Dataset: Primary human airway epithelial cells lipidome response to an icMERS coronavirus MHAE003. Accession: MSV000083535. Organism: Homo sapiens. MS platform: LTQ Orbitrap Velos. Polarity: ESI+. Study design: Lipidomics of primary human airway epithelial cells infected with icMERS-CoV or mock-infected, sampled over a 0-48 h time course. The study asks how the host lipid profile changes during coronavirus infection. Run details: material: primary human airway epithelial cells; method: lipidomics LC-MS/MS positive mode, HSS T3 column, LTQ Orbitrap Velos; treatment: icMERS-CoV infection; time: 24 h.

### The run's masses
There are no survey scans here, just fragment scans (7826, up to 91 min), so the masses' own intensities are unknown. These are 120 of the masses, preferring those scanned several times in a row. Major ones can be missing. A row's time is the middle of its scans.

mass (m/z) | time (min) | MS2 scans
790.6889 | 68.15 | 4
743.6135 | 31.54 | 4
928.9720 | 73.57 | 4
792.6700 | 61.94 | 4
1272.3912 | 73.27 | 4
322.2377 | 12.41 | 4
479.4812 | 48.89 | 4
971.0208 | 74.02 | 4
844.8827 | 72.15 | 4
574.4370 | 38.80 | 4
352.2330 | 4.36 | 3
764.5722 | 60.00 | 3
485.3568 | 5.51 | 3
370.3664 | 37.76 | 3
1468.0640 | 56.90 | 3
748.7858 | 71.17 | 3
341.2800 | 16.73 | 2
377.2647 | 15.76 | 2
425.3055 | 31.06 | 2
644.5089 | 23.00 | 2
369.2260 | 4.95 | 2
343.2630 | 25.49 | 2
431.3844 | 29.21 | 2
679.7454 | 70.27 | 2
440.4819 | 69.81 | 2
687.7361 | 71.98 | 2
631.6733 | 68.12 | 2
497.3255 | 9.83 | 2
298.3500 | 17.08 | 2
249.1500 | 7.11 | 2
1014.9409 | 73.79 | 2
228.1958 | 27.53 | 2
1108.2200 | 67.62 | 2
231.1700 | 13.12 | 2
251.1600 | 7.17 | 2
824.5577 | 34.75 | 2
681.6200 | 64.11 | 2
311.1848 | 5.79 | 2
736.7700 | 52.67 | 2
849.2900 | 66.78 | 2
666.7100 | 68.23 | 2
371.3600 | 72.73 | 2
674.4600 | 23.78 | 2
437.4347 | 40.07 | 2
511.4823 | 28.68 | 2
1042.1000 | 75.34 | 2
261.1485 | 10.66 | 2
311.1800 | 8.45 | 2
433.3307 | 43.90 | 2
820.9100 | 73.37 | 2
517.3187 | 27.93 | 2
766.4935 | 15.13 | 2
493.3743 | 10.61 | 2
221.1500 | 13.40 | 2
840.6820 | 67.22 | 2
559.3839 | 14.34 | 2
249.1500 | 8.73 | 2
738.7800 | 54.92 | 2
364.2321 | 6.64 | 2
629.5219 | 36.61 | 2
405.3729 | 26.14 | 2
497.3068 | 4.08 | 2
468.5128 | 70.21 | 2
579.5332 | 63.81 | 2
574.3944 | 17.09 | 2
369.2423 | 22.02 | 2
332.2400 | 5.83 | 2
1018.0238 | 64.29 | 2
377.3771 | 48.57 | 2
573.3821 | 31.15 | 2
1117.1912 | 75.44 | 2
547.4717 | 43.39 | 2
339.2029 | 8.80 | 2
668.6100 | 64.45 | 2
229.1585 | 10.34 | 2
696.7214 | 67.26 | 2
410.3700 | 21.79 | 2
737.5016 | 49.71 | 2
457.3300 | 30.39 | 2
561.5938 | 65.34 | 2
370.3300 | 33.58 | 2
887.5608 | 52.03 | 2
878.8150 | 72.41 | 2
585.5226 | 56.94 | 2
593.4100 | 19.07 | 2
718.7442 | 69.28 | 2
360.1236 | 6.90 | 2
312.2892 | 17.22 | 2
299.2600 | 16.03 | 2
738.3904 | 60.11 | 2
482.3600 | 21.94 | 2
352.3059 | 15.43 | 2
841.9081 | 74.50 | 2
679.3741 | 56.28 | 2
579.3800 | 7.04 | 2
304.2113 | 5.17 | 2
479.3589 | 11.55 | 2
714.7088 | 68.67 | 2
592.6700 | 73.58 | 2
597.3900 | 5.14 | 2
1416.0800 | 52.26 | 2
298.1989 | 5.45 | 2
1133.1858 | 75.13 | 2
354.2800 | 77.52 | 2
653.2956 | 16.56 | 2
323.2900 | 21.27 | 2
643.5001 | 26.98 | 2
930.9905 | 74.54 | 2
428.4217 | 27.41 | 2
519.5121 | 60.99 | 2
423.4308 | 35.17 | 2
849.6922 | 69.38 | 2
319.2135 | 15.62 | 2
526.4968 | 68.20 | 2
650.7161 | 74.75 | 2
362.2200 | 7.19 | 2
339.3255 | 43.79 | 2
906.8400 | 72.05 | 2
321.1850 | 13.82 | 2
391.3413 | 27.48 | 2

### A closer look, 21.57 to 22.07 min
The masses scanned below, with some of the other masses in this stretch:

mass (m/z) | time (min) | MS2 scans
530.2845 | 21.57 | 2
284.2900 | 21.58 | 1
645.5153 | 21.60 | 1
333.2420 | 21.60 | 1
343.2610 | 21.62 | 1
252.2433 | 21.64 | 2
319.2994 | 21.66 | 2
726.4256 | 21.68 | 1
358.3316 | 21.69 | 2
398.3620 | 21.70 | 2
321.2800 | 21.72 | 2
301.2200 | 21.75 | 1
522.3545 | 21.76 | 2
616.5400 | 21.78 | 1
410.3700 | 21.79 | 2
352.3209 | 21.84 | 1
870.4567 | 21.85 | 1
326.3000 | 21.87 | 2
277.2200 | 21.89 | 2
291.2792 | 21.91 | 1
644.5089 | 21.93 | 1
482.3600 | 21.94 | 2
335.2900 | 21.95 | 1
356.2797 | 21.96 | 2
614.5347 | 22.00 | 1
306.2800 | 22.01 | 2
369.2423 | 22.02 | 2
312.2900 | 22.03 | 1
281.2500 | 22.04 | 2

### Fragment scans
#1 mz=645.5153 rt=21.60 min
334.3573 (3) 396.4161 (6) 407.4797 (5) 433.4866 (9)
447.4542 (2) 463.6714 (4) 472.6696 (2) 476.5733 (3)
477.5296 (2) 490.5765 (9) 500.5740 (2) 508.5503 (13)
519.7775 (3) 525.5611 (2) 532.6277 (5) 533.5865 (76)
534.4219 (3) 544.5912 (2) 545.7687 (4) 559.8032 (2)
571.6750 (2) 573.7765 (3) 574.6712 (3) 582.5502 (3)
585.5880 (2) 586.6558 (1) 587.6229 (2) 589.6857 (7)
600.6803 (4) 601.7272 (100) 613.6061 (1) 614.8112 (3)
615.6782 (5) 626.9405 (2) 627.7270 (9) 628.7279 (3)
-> Reads as inorganic or metal-containing ion.

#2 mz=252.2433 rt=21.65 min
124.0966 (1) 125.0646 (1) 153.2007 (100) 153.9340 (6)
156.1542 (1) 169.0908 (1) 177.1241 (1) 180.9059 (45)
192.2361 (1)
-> Ion formula C15H30N3+; adduct and structure open. This scan alone may not settle the call. Some main peaks are unassigned, so the spectrum may be mixed.

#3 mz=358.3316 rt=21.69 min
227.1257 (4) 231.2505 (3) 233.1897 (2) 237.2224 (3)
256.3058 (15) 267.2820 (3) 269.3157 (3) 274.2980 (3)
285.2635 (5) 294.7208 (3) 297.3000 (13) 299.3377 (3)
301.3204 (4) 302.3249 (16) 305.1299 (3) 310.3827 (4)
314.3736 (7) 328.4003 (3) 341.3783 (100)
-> Best ion formula, uncertain: C21H44NO3+. This scan alone may not settle the call. Some main peaks are unassigned, so the spectrum may be mixed.

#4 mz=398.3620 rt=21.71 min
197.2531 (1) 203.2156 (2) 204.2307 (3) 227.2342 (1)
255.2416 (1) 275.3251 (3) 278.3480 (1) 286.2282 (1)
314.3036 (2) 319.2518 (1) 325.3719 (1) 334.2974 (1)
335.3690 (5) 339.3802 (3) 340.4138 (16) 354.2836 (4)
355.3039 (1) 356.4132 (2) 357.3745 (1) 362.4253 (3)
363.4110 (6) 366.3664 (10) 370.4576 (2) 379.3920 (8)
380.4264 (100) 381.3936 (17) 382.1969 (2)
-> Best ion formula, uncertain: C24H48NO3+. Some main peaks are unassigned, so the spectrum may be mixed.

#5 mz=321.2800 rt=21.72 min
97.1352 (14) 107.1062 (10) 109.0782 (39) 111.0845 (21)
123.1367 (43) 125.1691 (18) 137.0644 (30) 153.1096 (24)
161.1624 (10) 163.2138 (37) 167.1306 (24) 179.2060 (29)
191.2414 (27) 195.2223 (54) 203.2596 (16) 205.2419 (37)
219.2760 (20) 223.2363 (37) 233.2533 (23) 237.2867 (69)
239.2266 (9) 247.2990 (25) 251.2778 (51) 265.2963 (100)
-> Best ion formula, uncertain: C21H37O2+. This scan alone may not settle the call.

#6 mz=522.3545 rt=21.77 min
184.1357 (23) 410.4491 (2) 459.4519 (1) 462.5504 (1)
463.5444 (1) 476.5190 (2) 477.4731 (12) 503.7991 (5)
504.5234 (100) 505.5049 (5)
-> Ion formula C26H53NO7P+; adduct and structure open. This scan alone may not settle the call. Some main peaks are unassigned, so the spectrum may be mixed.

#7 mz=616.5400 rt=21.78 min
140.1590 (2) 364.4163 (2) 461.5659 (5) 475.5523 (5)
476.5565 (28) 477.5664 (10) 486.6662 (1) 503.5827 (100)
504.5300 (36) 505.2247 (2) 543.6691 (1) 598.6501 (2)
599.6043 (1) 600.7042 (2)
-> Reads as inorganic or metal-containing ion. This scan alone may not settle the call.

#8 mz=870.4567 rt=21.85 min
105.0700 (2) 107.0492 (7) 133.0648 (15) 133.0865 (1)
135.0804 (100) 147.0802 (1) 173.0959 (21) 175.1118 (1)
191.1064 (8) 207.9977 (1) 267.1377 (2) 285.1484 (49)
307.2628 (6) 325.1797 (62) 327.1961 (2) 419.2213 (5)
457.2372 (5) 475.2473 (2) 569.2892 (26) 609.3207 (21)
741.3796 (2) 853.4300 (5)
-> Likely formula C54H60O9 ([M+NH4]+, ion C54H64NO9+). Likely class: Benzene and substituted derivatives.
Structure candidates for C54H60O9 [M+NH4]+, most likely first: CC1(C)c2ccc(cc2)OCC(O)COc2ccc(cc2)C(C)(C)c2ccc(cc2)OCC(O)COc2ccc(cc2)C(C)(C)c2ccc(cc2)OCC(O)COc2ccc1cc2, p=0.16; CC(C)(c1ccc(O)cc1)c1ccc(OCC(O)COc2ccc(C(C)(C)c3ccc(OCC(O)COc4ccc(C(C)(C)c5ccc(OCC6CO6)cc5)cc4)cc3)cc2)cc1 (in silico), p=0.06; C=C(C)c1ccccc1OCC(O)COc1ccc(C(C)(C)c2ccc(OCC(O)COc3ccc(C(C)(C)c4ccc(OCC(O)COc5ccccc5)cc4)cc3)cc2)cc1 (in silico), p=0.03; none of these, p=0.75
Fragment ions: m/z 853.4300 C54H61O9+; m/z 609.3207 C39H45O6+; m/z 569.2892 C36H41O6+; m/z 457.2372 C30H33O4+; m/z 419.2213 C27H31O4+; m/z 325.1797 C21H25O3+; m/z 307.2628 C20H35O2+; m/z 285.1484 C18H21O3+; m/z 191.1064 C12H15O2+; m/z 173.0959 C12H13O+; m/z 135.0804 C9H11O+; m/z 133.0648 C9H9O+; m/z 107.0492 C7H7O+

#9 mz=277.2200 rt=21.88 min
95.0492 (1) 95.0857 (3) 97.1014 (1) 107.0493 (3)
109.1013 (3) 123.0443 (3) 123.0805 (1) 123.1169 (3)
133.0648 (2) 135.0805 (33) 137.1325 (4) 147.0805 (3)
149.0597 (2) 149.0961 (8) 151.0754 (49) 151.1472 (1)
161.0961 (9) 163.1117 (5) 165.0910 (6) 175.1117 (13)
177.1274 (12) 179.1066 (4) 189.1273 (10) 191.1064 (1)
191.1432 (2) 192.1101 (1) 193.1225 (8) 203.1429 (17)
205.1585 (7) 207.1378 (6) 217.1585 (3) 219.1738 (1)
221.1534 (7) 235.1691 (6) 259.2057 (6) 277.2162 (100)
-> No annotation.

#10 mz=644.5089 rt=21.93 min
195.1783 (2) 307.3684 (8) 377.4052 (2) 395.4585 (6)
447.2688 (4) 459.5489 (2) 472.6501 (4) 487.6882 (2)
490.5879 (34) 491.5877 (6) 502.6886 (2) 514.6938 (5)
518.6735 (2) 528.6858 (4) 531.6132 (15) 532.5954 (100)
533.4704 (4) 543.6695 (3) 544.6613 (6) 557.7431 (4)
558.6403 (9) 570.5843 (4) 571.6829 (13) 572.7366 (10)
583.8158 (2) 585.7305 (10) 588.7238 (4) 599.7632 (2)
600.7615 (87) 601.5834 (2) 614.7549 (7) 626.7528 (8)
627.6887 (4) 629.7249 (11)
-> Reads as inorganic or metal-containing ion.

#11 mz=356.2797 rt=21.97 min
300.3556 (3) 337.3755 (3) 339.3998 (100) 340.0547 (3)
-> Best ion formula, uncertain: C20H38NO4+. This scan alone may not settle the call. Some main peaks are unassigned, so the spectrum may be mixed.

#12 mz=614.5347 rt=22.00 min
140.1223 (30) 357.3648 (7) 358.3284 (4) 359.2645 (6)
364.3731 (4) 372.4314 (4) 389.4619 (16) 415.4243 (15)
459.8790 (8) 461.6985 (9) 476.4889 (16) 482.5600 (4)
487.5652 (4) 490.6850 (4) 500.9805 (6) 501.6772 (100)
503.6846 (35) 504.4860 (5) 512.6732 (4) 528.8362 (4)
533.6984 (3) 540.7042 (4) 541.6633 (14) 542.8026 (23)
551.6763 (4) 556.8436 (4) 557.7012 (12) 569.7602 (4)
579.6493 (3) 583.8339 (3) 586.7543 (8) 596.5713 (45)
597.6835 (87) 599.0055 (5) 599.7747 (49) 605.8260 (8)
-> Reads as inorganic or metal-containing ion.

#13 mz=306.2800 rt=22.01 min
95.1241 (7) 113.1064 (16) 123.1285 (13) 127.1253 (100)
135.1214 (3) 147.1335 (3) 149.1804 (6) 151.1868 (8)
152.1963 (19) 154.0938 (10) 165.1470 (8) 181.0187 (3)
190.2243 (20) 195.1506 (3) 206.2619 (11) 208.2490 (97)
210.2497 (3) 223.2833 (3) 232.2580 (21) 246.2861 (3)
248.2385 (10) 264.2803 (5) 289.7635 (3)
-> Ion formula C20H36NO+; adduct and structure open. This scan alone may not settle the call. Some main peaks are unassigned, so the spectrum may be mixed.

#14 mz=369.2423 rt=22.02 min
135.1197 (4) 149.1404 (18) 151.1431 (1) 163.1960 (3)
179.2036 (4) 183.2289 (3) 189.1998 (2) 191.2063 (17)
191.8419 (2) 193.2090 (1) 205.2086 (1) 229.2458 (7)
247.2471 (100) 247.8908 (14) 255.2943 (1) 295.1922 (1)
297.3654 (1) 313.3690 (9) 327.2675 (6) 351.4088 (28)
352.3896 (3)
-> Ion formula C24H33O3+; adduct and structure open. This scan alone may not settle the call. Some main peaks are unassigned, so the spectrum may be mixed.

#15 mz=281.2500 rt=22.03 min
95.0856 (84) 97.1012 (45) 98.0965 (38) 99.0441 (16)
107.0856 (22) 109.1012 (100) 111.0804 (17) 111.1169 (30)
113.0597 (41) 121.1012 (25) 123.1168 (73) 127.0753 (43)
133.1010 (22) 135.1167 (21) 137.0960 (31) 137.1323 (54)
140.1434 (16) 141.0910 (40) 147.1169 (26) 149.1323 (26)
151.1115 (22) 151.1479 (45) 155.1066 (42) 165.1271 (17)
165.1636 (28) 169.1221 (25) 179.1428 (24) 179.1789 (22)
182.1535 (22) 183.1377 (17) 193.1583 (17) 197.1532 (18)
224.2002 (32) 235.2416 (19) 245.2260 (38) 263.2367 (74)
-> No annotation.

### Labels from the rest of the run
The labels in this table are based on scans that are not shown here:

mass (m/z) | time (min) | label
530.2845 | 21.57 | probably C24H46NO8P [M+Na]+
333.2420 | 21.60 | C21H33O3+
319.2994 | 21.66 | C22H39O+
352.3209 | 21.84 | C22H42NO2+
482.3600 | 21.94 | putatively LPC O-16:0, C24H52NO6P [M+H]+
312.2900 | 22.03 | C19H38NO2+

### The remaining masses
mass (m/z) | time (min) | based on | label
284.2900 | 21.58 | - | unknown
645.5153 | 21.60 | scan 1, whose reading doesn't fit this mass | unknown
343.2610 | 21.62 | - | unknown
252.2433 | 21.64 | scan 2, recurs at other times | probably C15H30N3+ (the spectrum may be mixed) (perhaps background, or a peak's tail)
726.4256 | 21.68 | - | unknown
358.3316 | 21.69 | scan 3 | tentatively C21H44NO3+ (the spectrum may be mixed)
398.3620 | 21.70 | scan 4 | tentatively C24H48NO3+ (the spectrum may be mixed)
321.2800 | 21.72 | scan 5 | tentatively C21H37O2+
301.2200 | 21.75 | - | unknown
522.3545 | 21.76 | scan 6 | probably C26H53NO7P+ (the spectrum may be mixed)
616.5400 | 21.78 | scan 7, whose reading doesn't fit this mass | unknown
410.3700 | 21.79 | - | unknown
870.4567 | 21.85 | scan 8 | probably C54H60O9 [M+NH4]+
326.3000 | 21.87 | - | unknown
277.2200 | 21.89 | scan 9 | unknown
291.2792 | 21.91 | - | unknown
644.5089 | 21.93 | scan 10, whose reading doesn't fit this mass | unknown
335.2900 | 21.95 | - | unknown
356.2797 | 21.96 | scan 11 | tentatively C20H38NO4+ (the spectrum may be mixed)
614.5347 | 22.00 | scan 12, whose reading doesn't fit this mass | unknown
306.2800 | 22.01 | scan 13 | probably C20H36NO+ (the spectrum may be mixed)
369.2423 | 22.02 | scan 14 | probably C24H33O3+ (the spectrum may be mixed)
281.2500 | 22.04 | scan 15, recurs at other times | unknown (perhaps background, or a peak's tail)